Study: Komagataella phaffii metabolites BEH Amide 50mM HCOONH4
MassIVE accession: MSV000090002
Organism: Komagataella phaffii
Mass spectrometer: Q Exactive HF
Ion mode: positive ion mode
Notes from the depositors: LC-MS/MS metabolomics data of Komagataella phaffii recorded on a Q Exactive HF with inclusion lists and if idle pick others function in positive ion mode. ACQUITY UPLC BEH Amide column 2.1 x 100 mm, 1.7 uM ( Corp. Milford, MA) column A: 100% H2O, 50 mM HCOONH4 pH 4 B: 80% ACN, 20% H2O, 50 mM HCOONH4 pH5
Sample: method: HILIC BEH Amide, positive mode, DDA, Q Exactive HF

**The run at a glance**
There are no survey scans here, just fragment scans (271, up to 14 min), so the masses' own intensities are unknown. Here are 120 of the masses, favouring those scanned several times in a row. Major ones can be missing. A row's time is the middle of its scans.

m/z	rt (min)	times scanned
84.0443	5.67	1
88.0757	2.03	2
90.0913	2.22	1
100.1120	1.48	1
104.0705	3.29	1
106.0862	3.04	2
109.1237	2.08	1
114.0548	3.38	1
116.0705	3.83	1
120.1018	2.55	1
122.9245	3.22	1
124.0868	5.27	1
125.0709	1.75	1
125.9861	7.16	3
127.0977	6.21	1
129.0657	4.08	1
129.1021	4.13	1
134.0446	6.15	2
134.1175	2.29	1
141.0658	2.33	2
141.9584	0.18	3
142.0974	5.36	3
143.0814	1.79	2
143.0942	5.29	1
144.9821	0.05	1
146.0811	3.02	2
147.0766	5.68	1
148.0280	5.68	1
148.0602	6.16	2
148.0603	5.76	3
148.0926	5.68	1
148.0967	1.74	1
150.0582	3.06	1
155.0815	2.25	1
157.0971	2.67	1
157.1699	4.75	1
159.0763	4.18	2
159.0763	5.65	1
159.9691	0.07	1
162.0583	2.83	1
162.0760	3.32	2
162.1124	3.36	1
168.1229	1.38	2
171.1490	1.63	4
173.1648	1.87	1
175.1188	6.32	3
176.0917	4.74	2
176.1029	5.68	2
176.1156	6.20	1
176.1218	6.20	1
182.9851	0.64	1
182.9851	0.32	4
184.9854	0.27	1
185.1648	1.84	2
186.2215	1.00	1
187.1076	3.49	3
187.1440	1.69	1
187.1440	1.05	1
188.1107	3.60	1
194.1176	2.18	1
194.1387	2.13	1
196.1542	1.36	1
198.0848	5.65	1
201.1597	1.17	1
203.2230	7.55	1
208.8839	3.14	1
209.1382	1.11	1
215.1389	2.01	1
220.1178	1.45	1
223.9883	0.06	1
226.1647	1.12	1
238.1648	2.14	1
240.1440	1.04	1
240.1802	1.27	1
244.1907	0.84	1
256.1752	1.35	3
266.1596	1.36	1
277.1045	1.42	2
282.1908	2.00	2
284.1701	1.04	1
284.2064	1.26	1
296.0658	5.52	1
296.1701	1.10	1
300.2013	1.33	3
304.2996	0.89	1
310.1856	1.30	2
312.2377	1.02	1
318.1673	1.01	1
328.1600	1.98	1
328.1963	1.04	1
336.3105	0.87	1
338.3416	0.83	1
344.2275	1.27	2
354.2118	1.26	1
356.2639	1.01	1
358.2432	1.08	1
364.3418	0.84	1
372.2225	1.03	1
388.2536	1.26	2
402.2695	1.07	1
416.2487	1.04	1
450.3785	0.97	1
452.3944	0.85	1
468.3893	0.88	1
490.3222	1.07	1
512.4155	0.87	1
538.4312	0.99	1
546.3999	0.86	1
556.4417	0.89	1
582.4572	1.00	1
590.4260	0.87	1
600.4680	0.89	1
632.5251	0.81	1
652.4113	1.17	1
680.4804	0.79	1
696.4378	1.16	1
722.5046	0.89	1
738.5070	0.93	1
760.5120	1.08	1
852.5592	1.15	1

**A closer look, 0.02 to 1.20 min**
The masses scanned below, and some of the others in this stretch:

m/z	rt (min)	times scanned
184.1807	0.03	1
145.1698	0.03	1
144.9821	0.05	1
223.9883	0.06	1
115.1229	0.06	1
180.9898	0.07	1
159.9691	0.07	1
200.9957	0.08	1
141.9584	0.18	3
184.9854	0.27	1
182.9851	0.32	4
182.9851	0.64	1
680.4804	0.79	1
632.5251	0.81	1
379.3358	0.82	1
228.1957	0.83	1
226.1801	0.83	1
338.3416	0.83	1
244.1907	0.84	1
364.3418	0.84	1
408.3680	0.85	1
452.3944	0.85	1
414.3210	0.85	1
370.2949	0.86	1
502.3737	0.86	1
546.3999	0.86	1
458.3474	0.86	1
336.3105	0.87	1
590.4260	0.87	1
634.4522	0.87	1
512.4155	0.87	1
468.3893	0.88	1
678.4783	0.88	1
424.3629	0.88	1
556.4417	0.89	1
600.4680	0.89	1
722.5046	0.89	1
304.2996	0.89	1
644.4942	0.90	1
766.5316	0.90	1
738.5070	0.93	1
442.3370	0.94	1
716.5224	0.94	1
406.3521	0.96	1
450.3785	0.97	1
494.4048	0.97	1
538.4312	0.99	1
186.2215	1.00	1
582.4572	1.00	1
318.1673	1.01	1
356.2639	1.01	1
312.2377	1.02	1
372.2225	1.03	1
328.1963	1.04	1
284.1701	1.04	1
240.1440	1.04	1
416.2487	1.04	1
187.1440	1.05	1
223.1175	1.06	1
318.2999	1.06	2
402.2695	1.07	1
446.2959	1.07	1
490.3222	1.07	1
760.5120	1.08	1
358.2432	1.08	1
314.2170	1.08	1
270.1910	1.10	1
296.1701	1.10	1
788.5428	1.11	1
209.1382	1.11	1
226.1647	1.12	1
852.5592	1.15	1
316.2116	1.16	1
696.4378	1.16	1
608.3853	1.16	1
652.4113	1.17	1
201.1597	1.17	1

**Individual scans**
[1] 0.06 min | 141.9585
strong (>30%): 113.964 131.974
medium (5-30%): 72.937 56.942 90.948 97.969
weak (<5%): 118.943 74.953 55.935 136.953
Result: Reads as inorganic or metal-containing ion.

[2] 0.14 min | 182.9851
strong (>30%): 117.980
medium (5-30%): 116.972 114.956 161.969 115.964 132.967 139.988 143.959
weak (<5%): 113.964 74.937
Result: Reads as inorganic or metal-containing ion.

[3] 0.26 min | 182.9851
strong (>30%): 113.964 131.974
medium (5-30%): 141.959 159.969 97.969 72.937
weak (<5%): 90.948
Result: Reads as inorganic or metal-containing ion.

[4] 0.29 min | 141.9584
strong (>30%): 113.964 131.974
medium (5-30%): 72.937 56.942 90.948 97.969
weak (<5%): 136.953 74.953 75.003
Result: Reads as inorganic or metal-containing ion.

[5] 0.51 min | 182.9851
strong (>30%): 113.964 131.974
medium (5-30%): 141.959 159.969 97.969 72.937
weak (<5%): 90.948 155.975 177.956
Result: Reads as inorganic or metal-containing ion.

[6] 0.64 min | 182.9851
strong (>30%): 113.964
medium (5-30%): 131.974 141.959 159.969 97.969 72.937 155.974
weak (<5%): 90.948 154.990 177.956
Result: Reads as inorganic or metal-containing ion.

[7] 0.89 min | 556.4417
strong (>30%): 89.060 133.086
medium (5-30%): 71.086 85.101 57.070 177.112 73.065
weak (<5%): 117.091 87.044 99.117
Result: [M+NH4]+ of C28H58O9; probably Octaethylene glycol monododecyl ether, CCCCCCCCCCCCOCCOCCOCCOCCOCCOCCOCCOCCO or a near isomer.
Annotated peaks: 57.070 = C4H9+ | 71.086 = C5H11+ | 73.065 = C4H9O+ | 85.101 = C6H13+ | 87.044 = C4H7O2+ | 89.060 = C4H9O2+ | 117.091 = C6H13O2+ | 133.086 = C6H13O3+ | 177.112 = C8H17O4+

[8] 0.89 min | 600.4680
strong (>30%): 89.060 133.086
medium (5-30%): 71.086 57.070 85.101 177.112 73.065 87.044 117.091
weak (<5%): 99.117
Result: Polidocanol, C30H62O10, [M+NH4]+, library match (level 2). SMILES CCCCCCCCCCCCOCCOCCOCCOCCOCCOCCOCCOCCOCCO Chain isomers are possible.
Annotated peaks: 57.070 = C4H9+ | 71.086 = C5H11+ | 73.065 = C4H9O+ | 85.101 = C6H13+ | 87.044 = C4H7O2+ | 89.060 = C4H9O2+ | 99.117 = C7H15+ | 117.091 = C6H13O2+ | 133.086 = C6H13O3+ | 177.112 = C8H17O4+

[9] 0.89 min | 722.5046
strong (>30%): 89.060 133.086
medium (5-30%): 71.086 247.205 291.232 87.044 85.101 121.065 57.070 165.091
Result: [M+NH4]+ of C37H68O12; a weak lead is CCCCCCCCCc1ccc(OCCOCCOCCOCCOCCOCCOCCOCCOCCOCCOCCO)cc1 or something close to it. Class: Phenol ethers.
Annotated peaks: 57.070 = C4H9+ | 71.086 = C5H11+ | 85.101 = C6H13+ | 87.044 = C4H7O2+ | 89.060 = C4H9O2+ | 121.065 = C8H9O+ | 133.086 = C6H13O3+ | 165.091 = C10H13O2+ | 247.205 = C17H27O+ | 291.232 = C19H31O2+
Ranked candidates for C37H68O12 [M+NH4]+: CCCCCCCCCc1ccc(OCCOCCOCCOCCOCCOCCOCCOCCOCCOCCOCCO)cc1 (0.37) | CCCCCCC(C)(C)c1ccc(OCCOCCOCCOCCOCCOCCOCCOCCOCCOCCOCCO)cc1 (0.11) | CCC(C)CCC(CC)c1ccc(OCCOCCOCCOCCOCCOCCOCCOCCOCCOCCOCCO)cc1 (0.06) | other (0.46)

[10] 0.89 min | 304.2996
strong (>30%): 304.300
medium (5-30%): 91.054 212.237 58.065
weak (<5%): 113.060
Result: Benzododecinium, CCCCCCCCCCCC[N+](C)(C)Cc1ccccc1 or a close isomer (C21H38N, [M]+). Class: Benzene and substituted derivatives.
Annotated peaks: 58.065 = C3H8N+ | 91.054 = C7H7+ | 212.237 = C14H30N+ (loss of C7H8) | 304.300 = C21H38N+ precursor

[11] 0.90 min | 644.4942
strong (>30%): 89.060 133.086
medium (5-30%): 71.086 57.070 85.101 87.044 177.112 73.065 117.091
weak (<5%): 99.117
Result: [M+NH4]+ of C32H66O11; a weak lead is CCCCCCCCCCCCOCCOCCOCCOCCOCCOCCOCCOCCOCCOCCO or something close to it.
Annotated peaks: 57.070 = C4H9+ | 71.086 = C5H11+ | 73.065 = C4H9O+ | 85.101 = C6H13+ | 87.044 = C4H7O2+ | 89.060 = C4H9O2+ | 117.091 = C6H13O2+ | 133.086 = C6H13O3+ | 177.112 = C8H17O4+

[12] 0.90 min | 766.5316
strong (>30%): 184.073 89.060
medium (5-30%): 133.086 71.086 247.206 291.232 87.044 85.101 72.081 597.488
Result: Fragments with one fitting formula: 133.086 C6H13O3+, 89.060 C4H9O2+, 87.044 C4H7O2+, 85.101 C6H13+, 72.081 C4H10N+, 71.086 C5H11+. Commonly read as 133.086 (polyethylene glycol unit), 89.060 (polyethylene glycol unit), though other structures fit. Formula: undetermined. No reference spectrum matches.

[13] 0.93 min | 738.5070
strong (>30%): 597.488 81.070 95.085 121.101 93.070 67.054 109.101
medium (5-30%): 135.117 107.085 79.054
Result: phosphatidylethanolamine; PE 36:5; C41H72NO8P; [M+H]+.
Annotated peaks: 67.054 = C5H7+ | 79.054 = C6H7+ | 81.070 = C6H9+ | 93.070 = C7H9+ | 95.085 = C7H11+ | 107.085 = C8H11+ | 109.101 = C8H13+ | 121.101 = C9H13+ | 135.117 = C10H15+ | 597.488 = C39H65O4+ (loss of C2H8NO4P)

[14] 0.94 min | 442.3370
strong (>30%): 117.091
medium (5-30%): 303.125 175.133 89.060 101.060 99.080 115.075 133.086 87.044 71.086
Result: Best ion formula, uncertain: C21H48NO8+. This spectrum alone may not be enough to confirm it.
Annotated peaks: 71.086 = C5H11+ | 87.044 = C4H7O2+ | 89.060 = C4H9O2+ | 99.080 = C6H11O+ | 101.060 = C5H9O2+ | 115.075 = C6H11O2+ | 117.091 = C6H13O2+ | 133.086 = C6H13O3+ | 175.133 = C9H19O3+
Ranked candidates for C21H44O8 [M+NH4]+: CCCCCCCOCCOCCOCCOCCOCCOCCOCCO (0.26) | CCC(C)CCCOCCOCCOCCOCCOCCOCCOCCO (0.03) | other (0.71)

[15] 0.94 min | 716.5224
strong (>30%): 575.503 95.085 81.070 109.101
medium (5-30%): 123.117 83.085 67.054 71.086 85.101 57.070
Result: PE 34:2, C39H74NO8P, [M+H]+; phosphatidylethanolamine by its class-specific fragments. Only the total of carbons and double bonds is known.
Annotated peaks: 57.070 = C4H9+ | 67.054 = C5H7+ | 71.086 = C5H11+ | 81.070 = C6H9+ | 83.085 = C6H11+ | 85.101 = C6H13+ | 95.085 = C7H11+ | 109.101 = C8H13+ | 123.117 = C9H15+ | 575.503 = C37H67O4+ (loss of C2H8NO4P)

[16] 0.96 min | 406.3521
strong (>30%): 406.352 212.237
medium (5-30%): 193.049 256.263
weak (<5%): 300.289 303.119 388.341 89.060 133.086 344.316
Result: Likely formula C22H47NO5 ([M+H]+, ion C22H48NO5+).
Annotated peaks: 212.237 = C14H30N+ (loss of C8H18O5) | 256.263 = C16H34NO+ (loss of C6H14O4) | 300.289 = C18H38NO2+ (loss of C4H10O3) | 388.341 = C22H46NO4+ (loss of H2O) | 406.352 = C22H48NO5+ precursor
Ranked candidates for C22H47NO5 [M+H]+: CCCCCCCCCCCCNCCOCCOCCOCCOCCO (in silico) (0.15) | other (0.85)

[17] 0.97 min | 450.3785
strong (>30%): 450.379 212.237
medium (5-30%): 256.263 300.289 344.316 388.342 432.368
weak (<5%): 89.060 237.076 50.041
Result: Best ion formula, uncertain: C24H52NO6+.
Annotated peaks: 212.237 = C14H30N+ | 256.263 = C16H34NO+ (loss of C8H18O5) | 300.289 = C18H38NO2+ (loss of C6H14O4) | 344.316 = C20H42NO3+ (loss of C4H10O3) | 388.342 = C22H46NO4+ (loss of C2H6O2) | 432.368 = C24H50NO5+ (loss of H2O) | 450.379 = C24H52NO6+ precursor

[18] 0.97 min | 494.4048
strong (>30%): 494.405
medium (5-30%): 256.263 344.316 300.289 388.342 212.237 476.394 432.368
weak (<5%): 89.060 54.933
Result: Likely formula C26H55NO7 ([M+H]+, ion C26H56NO7+).
Annotated peaks: 212.237 = C14H30N+ | 256.263 = C16H34NO+ | 300.289 = C18H38NO2+ (loss of C8H18O5) | 344.316 = C20H42NO3+ (loss of C6H14O4) | 388.342 = C22H46NO4+ (loss of C4H10O3) | 432.368 = C24H50NO5+ (loss of C2H6O2) | 476.394 = C26H54NO6+ (loss of H2O) | 494.405 = C26H56NO7+ precursor
Ranked candidates for C26H55NO7 [M+H]+: CCCCCCCCCCCCN(CCOCCO)CCOCCOCCOCCOCCO (in silico) (0.09) | CCCCCCCCCCCCN(CCOCCOCCO)CCOCCOCCOCCO (in silico) (0.05) | CCCCCCCCCCCCN(CCO)CCOCCOCCOCCOCCOCCO (in silico) (0.03) | other (0.83)

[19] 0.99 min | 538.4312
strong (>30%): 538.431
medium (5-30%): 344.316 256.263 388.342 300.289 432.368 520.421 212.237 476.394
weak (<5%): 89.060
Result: Best ion formula, uncertain: C28H60NO8+.
Annotated peaks: 212.237 = C14H30N+ | 256.263 = C16H34NO+ | 300.289 = C18H38NO2+ | 344.316 = C20H42NO3+ (loss of C8H18O5) | 388.342 = C22H46NO4+ (loss of C6H14O4) | 432.368 = C24H50NO5+ (loss of C4H10O3) | 476.394 = C26H54NO6+ (loss of C2H6O2) | 520.421 = C28H58NO7+ (loss of H2O) | 538.431 = C28H60NO8+ precursor
Ranked candidates for C28H59NO8 [M+H]+: CCCCCCCCCCCCN(CCOCCOCCOCCO)CCOCCOCCOCCO (0.20) | CCCCCCCCCCCCN(CCOCCO)CCOCCOCCOCCOCCOCCO (in silico) (0.06) | other (0.74)

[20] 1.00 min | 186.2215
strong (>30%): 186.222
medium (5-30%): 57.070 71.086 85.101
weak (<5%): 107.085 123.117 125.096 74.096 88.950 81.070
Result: Ion formula C12H28N+; adduct and structure open. Class: Organonitrogen compounds.
Annotated peaks: 57.070 = C4H9+ (loss of C8H19N) | 71.086 = C5H11+ (loss of C7H17N) | 74.096 = C4H12N+ (loss of C8H16) | 85.101 = C6H13+ (loss of C6H15N) | 186.222 = C12H28N+ precursor

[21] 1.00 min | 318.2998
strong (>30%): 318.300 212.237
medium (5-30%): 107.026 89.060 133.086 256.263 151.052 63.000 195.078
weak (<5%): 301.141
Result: Best ion formula, uncertain: C18H40NO3+.
Annotated peaks: 212.237 = C14H30N+ (loss of C4H10O3) | 256.263 = C16H34NO+ (loss of C2H6O2) | 318.300 = C18H40NO3+ precursor

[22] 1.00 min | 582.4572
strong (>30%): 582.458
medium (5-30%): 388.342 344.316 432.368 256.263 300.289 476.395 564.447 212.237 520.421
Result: Best ion formula, uncertain: C30H64NO9+. This spectrum alone may not be enough to confirm it.
Annotated peaks: 212.237 = C14H30N+ | 256.263 = C16H34NO+ | 300.289 = C18H38NO2+ | 344.316 = C20H42NO3+ | 388.342 = C22H46NO4+ (loss of C8H18O5) | 432.368 = C24H50NO5+ (loss of C6H14O4) | 476.395 = C26H54NO6+ (loss of C4H10O3) | 520.421 = C28H58NO7+ (loss of C2H6O2) | 564.447 = C30H62NO8+ (loss of H2O) | 582.458 = C30H64NO9+ precursor

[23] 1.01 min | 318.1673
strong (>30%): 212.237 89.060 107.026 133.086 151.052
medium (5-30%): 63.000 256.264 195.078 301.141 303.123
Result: Best ion formula, uncertain: C12H29ClNO6+. This spectrum alone may not be enough to confirm it.
Annotated peaks: 63.000 = C2H4Cl+ | 89.060 = C4H9O2+ | 107.026 = C4H8ClO+ | 133.086 = C6H13O3+ | 151.052 = C6H12ClO2+ | 301.141 = C12H26ClO6+ (loss of NH3)
Ranked candidates for C12H25ClO6 [M+NH4]+: OCCOCCOCCOCCOCCOCCCl (0.34) | other (0.66)

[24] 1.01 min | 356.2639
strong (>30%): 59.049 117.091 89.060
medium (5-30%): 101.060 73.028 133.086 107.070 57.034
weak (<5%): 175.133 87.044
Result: Likely formula C16H34O7 ([M+NH4]+, ion C16H38NO7+).
Annotated peaks: 57.034 = C3H5O+ | 59.049 = C3H7O+ | 73.028 = C3H5O2+ | 87.044 = C4H7O2+ | 89.060 = C4H9O2+ | 101.060 = C5H9O2+ | 107.070 = C4H11O3+ | 117.091 = C6H13O2+ | 133.086 = C6H13O3+ | 175.133 = C9H19O3+
Ranked candidates for C16H34O7 [M+NH4]+: CC(CO)OCC(C)OCC(C)OCC(C)OCCOCCO (in silico) (0.12) | COCC(O)COC(C)COC(C)COC(C)COC(C)CO (0.05) | OCCCOCCCOCCCOCCCOCCOCCO (in silico) (0.04) | CC(O)COC(C)COC(C)COC(C)COCCOCCO (0.03) | other (0.76)

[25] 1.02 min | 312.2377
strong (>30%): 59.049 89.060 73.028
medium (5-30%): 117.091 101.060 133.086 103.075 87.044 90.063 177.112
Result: Fragments with one fitting formula: 103.075 C5H11O2+, 101.060 C5H9O2+, 89.060 C4H9O2+, 87.044 C4H7O2+, 73.028 C3H5O2+, 59.049 C3H7O+. Commonly read as 89.060 (polyethylene glycol unit), though other structures fit. Formula: undetermined. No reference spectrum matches.

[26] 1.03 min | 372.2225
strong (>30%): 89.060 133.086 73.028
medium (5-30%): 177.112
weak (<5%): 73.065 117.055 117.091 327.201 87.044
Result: Likely formula C15H30O9 ([M+NH4]+, ion C15H34NO9+). Class: Carboxylic acids and derivatives.
Annotated peaks: 73.028 = C3H5O2+ | 73.065 = C4H9O+ | 89.060 = C4H9O2+ | 117.055 = C5H9O3+ | 117.091 = C6H13O2+ | 133.086 = C6H13O3+ | 177.112 = C8H17O4+ (loss of C7H17NO5)
Ranked candidates for C15H30O9 [M+NH4]+: O=COCCOCCOCCOCCOCCOCCOCCO (in silico) (0.22) | O=C(O)CCOCCOCCOCCOCCOCCOCCO (0.05) | other (0.73)

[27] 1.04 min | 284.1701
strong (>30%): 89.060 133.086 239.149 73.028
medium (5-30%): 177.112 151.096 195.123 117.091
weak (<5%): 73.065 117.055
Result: Likely formula C11H22O7 ([M+NH4]+, ion C11H26NO7+). Class: Carboxylic acids and derivatives.
Annotated peaks: 73.028 = C3H5O2+ | 73.065 = C4H9O+ | 89.060 = C4H9O2+ (loss of C7H17NO5) | 117.091 = C6H13O2+ (loss of C5H13NO5) | 133.086 = C6H13O3+ (loss of C5H13NO4) | 151.096 = C6H15O4+ (loss of C5H11NO3) | 177.112 = C8H17O4+ (loss of C3H9NO3) | 195.123 = C8H19O5+ (loss of C3H7NO2) | 239.149 = C10H23O6+ (loss of CH3NO)
Ranked candidates for C11H22O7 [M+NH4]+: O=COCCOCCOCCOCCOCCO (in silico) (0.21) | other (0.79)

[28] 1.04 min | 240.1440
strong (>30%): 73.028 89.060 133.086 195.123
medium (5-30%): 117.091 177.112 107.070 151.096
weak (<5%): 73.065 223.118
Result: Ion formula C9H22NO6+; adduct and structure open. Class: Carboxylic acids and derivatives.
Annotated peaks: 73.028 = C3H5O2+ | 73.065 = C4H9O+ (loss of C5H13NO5) | 89.060 = C4H9O2+ (loss of C5H13NO4) | 107.070 = C4H11O3+ (loss of C5H11NO3) | 117.091 = C6H13O2+ (loss of C3H9NO4) | 133.086 = C6H13O3+ (loss of C3H9NO3) | 151.096 = C6H15O4+ (loss of C3H7NO2) | 177.112 = C8H17O4+ (loss of CH5NO2) | 195.123 = C8H19O5+ (loss of CH3NO)

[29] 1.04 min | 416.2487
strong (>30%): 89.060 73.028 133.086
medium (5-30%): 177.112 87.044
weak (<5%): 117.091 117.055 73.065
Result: Likely formula C17H34O10 ([M+NH4]+, ion C17H38NO10+).
Annotated peaks: 73.028 = C3H5O2+ | 73.065 = C4H9O+ | 87.044 = C4H7O2+ | 89.060 = C4H9O2+ | 117.055 = C5H9O3+ | 117.091 = C6H13O2+ | 133.086 = C6H13O3+ | 177.112 = C8H17O4+
Ranked candidates for C17H34O10 [M+NH4]+: O=COCCOCCOCCOCCOCCOCCOCCOCCO (in silico) (0.21) | other (0.79)

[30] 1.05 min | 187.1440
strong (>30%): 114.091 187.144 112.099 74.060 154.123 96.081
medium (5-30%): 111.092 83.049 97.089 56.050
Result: Likely formula C9H18N2O2 ([M+H]+, ion C9H19N2O2+).
Annotated peaks: 56.050 = C3H6N+ (loss of C6H13NO2) | 74.060 = C3H8NO+ (loss of C6H11NO) | 83.049 = C5H7O+ (loss of C4H12N2O) | 96.081 = C6H10N+ (loss of C3H9NO2) | 111.092 = C6H11N2+ (loss of C3H8O2) | 114.091 = C6H12NO+ (loss of C3H7NO) | 187.144 = C9H19N2O2+ precursor
Ranked candidates for C9H18N2O2 [M+H]+: CC1(C)CC(=NO)CC(C)(C)N1O (0.25) | 5-ethyl-3-hydroxy-2,2,4,4-tetramethyl-1-oxidoimidazol-1-ium, CCC1=[N+]([O-])C(C)(C)N(O)C1(C)C (0.11) | 3-hydroxy-2,2,4,4,6-pentamethyl-1-oxido-5H-pyrimidin-1-ium, CC1=[N+]([O-])C(C)(C)N(O)C(C)(C)C1 (0.07) | CC1=[N+]([O-])C(C)C(C)N(O)C1(C)C (0.05) | other (0.52)

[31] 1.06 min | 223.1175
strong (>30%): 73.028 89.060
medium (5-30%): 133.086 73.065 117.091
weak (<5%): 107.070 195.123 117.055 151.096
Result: Likely 2-[2-[2-(2-hydroxyethoxy)ethoxy]ethoxy]ethyl formate, O=COCCOCCOCCOCCO (C9H18O6, [M+H]+). Class: Carboxylic acids and derivatives.
Annotated peaks: 73.028 = C3H5O2+ (loss of C6H14O4) | 73.065 = C4H9O+ (loss of C5H10O5) | 89.060 = C4H9O2+ (*CCOCCO) | 117.091 = C6H13O2+ (loss of C3H6O4) | 133.086 = C6H13O3+ (*CCOCCOCCO)
Ranked candidates for C9H18O6 [M+H]+: 2-[2-[2-(2-hydroxyethoxy)ethoxy]ethoxy]ethyl formate, O=COCCOCCOCCOCCO (0.76) | other (0.24)

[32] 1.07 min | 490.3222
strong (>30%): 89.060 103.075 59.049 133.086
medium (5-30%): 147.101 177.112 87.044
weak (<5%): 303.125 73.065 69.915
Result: Likely COCCOCCOCCOCCOCCOCCOCCOCCOCCOCCO (C21H44O11, [M+NH4]+). Class: Organooxygen compounds.
Annotated peaks: 59.049 = C3H7O+ | 87.044 = C4H7O2+ | 89.060 = C4H9O2+ | 103.075 = C5H11O2+ (*CCOCCOC) | 133.086 = C6H13O3+ | 147.101 = C7H15O3+ (*CCOCCOCCOC) | 177.112 = C8H17O4+
Ranked candidates for C21H44O11 [M+NH4]+: COCCOCCOCCOCCOCCOCCOCCOCCOCCOCCO (0.72) | other (0.28)

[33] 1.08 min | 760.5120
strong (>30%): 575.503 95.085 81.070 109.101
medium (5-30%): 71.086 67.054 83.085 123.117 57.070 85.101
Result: PS 34:2, C40H74NO10P, [M+H]+; phosphatidylserine by its class-specific fragments. Only the total of carbons and double bonds is known.
Annotated peaks: 57.070 = C4H9+ | 67.054 = C5H7+ | 71.086 = C5H11+ | 81.070 = C6H9+ | 83.085 = C6H11+ | 85.101 = C6H13+ | 95.085 = C7H11+ | 109.101 = C8H13+ | 123.117 = C9H15+ | 575.503 = C37H67O4+ (loss of C3H8NO6P)

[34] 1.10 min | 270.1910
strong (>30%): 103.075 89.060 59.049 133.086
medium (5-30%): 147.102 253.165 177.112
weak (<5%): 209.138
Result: [M+NH4]+ of C11H24O6: 2,5,8,11,14-Pentaoxahexadecan-16-ol, COCCOCCOCCOCCOCCO.
Annotated peaks: 59.049 = C3H7O+ | 89.060 = C4H9O2+ | 103.075 = C5H11O2+ (*CCOCCOC) | 133.086 = C6H13O3+ | 147.102 = C7H15O3+ (*CCOCCOCCOC) | 177.112 = C8H17O4+ | 209.138 = C9H21O5+ (loss of C2H7NO) | 253.165 = C11H25O6+ (loss of NH3)
Ranked candidates for C11H24O6 [M+NH4]+: 2,5,8,11,14-Pentaoxahexadecan-16-ol, COCCOCCOCCOCCOCCO (0.92) | other (0.08)

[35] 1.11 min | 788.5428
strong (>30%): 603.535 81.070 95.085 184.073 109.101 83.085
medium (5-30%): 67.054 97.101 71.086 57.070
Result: PS 36:2, C42H78NO10P, [M+H]+; phosphatidylserine by its class-specific fragments. Only the total of carbons and double bonds is known.
Annotated peaks: 57.070 = C4H9+ | 67.054 = C5H7+ | 71.086 = C5H11+ | 81.070 = C6H9+ | 83.085 = C6H11+ | 95.085 = C7H11+ | 97.101 = C7H13+ | 109.101 = C8H13+ | 603.535 = C39H71O4+ (loss of C3H8NO6P)

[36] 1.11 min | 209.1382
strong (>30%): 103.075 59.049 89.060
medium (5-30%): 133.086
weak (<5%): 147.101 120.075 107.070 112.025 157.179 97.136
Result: Likely COCCOCCOCCOCCO (C9H20O5, [M+H]+). Class: Organooxygen compounds.
Annotated peaks: 59.049 = C3H7O+ (loss of C6H14O4) | 89.060 = C4H9O2+ (loss of C5H12O3) | 103.075 = C5H11O2+ (*CCOCCOC) | 133.086 = C6H13O3+ (loss of C3H8O2)
Ranked candidates for C9H20O5 [M+H]+: COCCOCCOCCOCCO (0.82) | other (0.18)

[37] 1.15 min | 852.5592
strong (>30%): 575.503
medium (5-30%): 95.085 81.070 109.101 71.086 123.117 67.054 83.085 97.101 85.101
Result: [M+NH4]+ of PI 34:2, C43H79O13P (rule-based lipid annotation). Only the total of carbons and double bonds is known.
Annotated peaks: 67.054 = C5H7+ | 71.086 = C5H11+ | 81.070 = C6H9+ | 83.085 = C6H11+ | 85.101 = C6H13+ | 95.085 = C7H11+ | 97.101 = C7H13+ | 109.101 = C8H13+ | 123.117 = C9H15+ | 575.503 = C37H67O4+

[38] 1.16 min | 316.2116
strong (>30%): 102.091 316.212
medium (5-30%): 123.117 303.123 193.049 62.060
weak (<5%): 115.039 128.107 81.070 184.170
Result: Likely formula C16H29NO5 ([M+H]+, ion C16H30NO5+). Class: Fatty Acyls.
Annotated peaks: 62.060 = C2H8NO+ | 102.091 = C5H12NO+ | 123.117 = C9H15+ (loss of C7H15NO5) | 316.212 = C16H30NO5+ precursor
Ranked candidates for C16H29NO5 [M+H]+: COC(=O)CCC(=O)OCCN1C(C)(C)CC(O)CC1(C)C (0.11) | CC1(C)CC(OC(=O)CCCC(=O)O)CC(C)(C)N1CCO (in silico) (0.03) | COC(=O)CCC(=O)OC1CC(C)(C)N(CCO)C(C)(C)C1 (in silico) (0.03) | other (0.83)

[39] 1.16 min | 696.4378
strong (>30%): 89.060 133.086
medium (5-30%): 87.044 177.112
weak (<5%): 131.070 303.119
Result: Likely HO-PEG15-OH, OCCOCCOCCOCCOCCOCCOCCOCCOCCOCCOCCOCCOCCOCCOCCO (C30H62O16, [M+NH4]+). Class: Organooxygen compounds.
Annotated peaks: 87.044 = C4H7O2+ | 89.060 = C4H9O2+ (*CCOCCO) | 133.086 = C6H13O3+ (*CCOCCOCCO) | 177.112 = C8H17O4+ (*CCOCCOCCOCCO)
Ranked candidates for C30H62O16 [M+NH4]+: HO-PEG15-OH, OCCOCCOCCOCCOCCOCCOCCOCCOCCOCCOCCOCCOCCOCCOCCO (0.89) | other (0.11)

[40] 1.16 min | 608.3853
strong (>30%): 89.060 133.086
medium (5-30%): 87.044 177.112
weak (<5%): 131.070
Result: [M+NH4]+ of C26H54O14. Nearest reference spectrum HO-PEG13-OH, OCCOCCOCCOCCOCCOCCOCCOCCOCCOCCOCCOCCOCCO; the fit is partial, so an isomer is as likely.
Annotated peaks: 87.044 = C4H7O2+ | 89.060 = C4H9O2+ | 133.086 = C6H13O3+ | 177.112 = C8H17O4+

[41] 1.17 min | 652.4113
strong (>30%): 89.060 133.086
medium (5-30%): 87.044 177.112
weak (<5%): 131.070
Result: C28H58O15, [M+NH4]+: HO-PEG14-OH or an isomer (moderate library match). OCCOCCOCCOCCOCCOCCOCCOCCOCCOCCOCCOCCOCCOCCO.
Annotated peaks: 87.044 = C4H7O2+ | 89.060 = C4H9O2+ | 131.070 = C6H11O3+ | 133.086 = C6H13O3+ | 177.112 = C8H17O4+

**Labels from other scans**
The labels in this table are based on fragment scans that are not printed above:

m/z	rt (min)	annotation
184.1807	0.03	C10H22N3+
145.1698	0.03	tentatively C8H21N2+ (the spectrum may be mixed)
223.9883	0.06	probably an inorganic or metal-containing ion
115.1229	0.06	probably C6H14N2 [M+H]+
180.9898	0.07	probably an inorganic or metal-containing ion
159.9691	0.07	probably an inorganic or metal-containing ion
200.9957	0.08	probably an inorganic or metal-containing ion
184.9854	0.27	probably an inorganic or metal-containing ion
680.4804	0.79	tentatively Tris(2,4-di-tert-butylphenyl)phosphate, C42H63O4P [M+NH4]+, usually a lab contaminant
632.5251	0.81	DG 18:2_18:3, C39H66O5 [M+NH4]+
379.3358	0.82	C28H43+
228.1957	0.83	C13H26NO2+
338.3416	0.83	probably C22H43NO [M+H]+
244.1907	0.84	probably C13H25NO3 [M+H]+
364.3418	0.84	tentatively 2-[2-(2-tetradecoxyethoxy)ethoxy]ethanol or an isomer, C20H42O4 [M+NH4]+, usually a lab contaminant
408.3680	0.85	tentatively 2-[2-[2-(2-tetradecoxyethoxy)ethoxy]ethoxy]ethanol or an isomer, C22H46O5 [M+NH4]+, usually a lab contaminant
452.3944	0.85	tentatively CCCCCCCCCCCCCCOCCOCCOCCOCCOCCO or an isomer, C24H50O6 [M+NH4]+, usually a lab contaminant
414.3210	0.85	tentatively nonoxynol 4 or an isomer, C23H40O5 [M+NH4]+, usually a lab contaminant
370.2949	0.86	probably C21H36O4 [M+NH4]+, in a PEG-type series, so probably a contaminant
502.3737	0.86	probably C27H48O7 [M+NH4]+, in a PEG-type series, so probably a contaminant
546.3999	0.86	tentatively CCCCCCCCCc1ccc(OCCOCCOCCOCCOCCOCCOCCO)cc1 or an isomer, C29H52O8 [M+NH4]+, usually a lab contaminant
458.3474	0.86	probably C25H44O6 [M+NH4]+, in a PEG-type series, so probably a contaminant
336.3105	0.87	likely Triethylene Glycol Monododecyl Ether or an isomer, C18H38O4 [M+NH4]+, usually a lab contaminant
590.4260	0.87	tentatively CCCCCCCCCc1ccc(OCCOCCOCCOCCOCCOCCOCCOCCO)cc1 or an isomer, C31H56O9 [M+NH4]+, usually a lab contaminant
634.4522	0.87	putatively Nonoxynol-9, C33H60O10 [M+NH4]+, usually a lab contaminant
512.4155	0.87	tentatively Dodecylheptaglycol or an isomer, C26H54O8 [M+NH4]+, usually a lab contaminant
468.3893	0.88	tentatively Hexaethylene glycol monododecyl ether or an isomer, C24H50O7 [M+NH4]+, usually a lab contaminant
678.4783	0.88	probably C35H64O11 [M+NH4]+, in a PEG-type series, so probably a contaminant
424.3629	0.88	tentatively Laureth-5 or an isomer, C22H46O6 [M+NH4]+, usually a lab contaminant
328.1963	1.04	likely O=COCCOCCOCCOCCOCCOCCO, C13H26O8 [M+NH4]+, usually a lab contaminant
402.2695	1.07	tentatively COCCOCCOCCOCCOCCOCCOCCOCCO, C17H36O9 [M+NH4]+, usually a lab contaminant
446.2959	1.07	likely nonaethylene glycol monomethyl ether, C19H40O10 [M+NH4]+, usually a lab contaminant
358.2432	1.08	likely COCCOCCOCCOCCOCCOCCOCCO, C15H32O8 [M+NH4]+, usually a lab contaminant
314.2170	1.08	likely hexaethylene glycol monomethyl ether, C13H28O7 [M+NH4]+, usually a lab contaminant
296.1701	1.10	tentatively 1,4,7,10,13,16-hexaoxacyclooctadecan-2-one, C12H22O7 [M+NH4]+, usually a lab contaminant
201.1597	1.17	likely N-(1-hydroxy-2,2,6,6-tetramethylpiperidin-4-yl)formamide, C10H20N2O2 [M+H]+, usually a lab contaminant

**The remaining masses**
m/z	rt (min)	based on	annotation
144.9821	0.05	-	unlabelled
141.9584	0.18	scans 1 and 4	probably an inorganic or metal-containing ion
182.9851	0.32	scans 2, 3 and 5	probably an inorganic or metal-containing ion
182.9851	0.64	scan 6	probably an inorganic or metal-containing ion
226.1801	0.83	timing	probably [M+H-H2O]+ of the molecule that gives 244.1907 (C13H25NO3)
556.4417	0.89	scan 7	likely Octaethylene glycol monododecyl ether or an isomer, C28H58O9 [M+NH4]+, usually a lab contaminant
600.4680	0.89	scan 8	putatively Polidocanol or an isomer, C30H62O10 [M+NH4]+, usually a lab contaminant
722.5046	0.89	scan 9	tentatively CCCCCCCCCc1ccc(OCCOCCOCCOCCOCCOCCOCCOCCOCCOCCOCCO)cc1 or an isomer, C37H68O12 [M+NH4]+, usually a lab contaminant
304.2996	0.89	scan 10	Benzododecinium or an isomer, C21H38N [M]+, usually a lab contaminant
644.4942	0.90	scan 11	tentatively CCCCCCCCCCCCOCCOCCOCCOCCOCCOCCOCCOCCOCCOCCO or an isomer, C32H66O11 [M+NH4]+, usually a lab contaminant
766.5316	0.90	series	likely an ethoxylated polymer, in a series 44.026 Da apart in neutral mass
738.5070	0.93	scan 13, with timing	PE 36:5, C41H72NO8P [M+H]+, though it may just be [M+Na]+ of the molecule that gives 716.5224 (PE 34:2)
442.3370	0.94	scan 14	tentatively C21H48NO8+
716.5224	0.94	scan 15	PE 34:2, C39H74NO8P [M+H]+
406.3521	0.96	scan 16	probably C22H47NO5 [M+H]+, in a PEG-type series, so probably a contaminant
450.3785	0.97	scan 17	tentatively C24H52NO6+, in a PEG-type series, so probably a contaminant
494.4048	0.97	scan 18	probably C26H55NO7 [M+H]+, in a PEG-type series, so probably a contaminant
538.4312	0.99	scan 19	tentatively C28H60NO8+, in a PEG-type series, so probably a contaminant
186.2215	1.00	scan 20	C12H28N+
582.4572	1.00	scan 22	tentatively C30H64NO9+, in a PEG-type series, so probably a contaminant
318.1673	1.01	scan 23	tentatively C12H29ClNO6+
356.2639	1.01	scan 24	probably C16H34O7 [M+NH4]+
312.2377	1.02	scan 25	unlabelled
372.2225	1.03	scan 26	probably C15H30O9 [M+NH4]+, in a PEG-type series, so probably a contaminant
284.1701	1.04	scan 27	probably C11H22O7 [M+NH4]+, in a PEG-type series, so probably a contaminant
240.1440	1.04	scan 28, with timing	probably [M+NH4]+ of the molecule that gives 223.1175 (C9H18O6), usually a lab contaminant
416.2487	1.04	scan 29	probably C17H34O10 [M+NH4]+, in a PEG-type series, so probably a contaminant
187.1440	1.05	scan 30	probably C9H18N2O2 [M+H]+
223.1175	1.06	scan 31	likely 2-[2-[2-(2-hydroxyethoxy)ethoxy]ethoxy]ethyl formate, C9H18O6 [M+H]+, usually a lab contaminant
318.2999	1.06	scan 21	tentatively C18H40NO3+
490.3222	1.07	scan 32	likely COCCOCCOCCOCCOCCOCCOCCOCCOCCOCCO, C21H44O11 [M+NH4]+, usually a lab contaminant
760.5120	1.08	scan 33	PS 34:2, C40H74NO10P [M+H]+
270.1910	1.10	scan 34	2,5,8,11,14-Pentaoxahexadecan-16-ol, C11H24O6 [M+NH4]+, usually a lab contaminant
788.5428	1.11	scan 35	PS 36:2, C42H78NO10P [M+H]+
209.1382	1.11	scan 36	likely COCCOCCOCCOCCO, C9H20O5 [M+H]+, usually a lab contaminant
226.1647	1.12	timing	probably [M+NH4]+ of the molecule that gives 209.1382 (likely COCCOCCOCCOCCO), usually a lab contaminant
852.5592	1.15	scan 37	PI 34:2, C43H79O13P [M+NH4]+
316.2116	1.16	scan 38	probably C16H29NO5 [M+H]+
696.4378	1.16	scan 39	likely HO-PEG15-OH, C30H62O16 [M+NH4]+, usually a lab contaminant
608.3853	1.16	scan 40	tentatively HO-PEG13-OH or an isomer, C26H54O14 [M+NH4]+, usually a lab contaminant
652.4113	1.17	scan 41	tentatively HO-PEG14-OH or an isomer, C28H58O15 [M+NH4]+, usually a lab contaminant

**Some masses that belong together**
- At 0.84 min, 2 masses probably come from one molecule, C13H25NO3: 244.1907 [M+H]+ and 226.1801 [M+H-H2O]+.
- At 1.06 min, 2 masses probably come from one molecule, likely 2-[2-[2-(2-hydroxyethoxy)ethoxy]ethoxy]ethyl formate (C9H18O6), usually a lab contaminant: 223.1175 [M+H]+ and 240.1440 [M+NH4]+.
- At 1.11 min, 2 masses probably come from one molecule, likely COCCOCCOCCOCCO (C9H20O5), usually a lab contaminant: 209.1382 [M+H]+ and 226.1647 [M+NH4]+.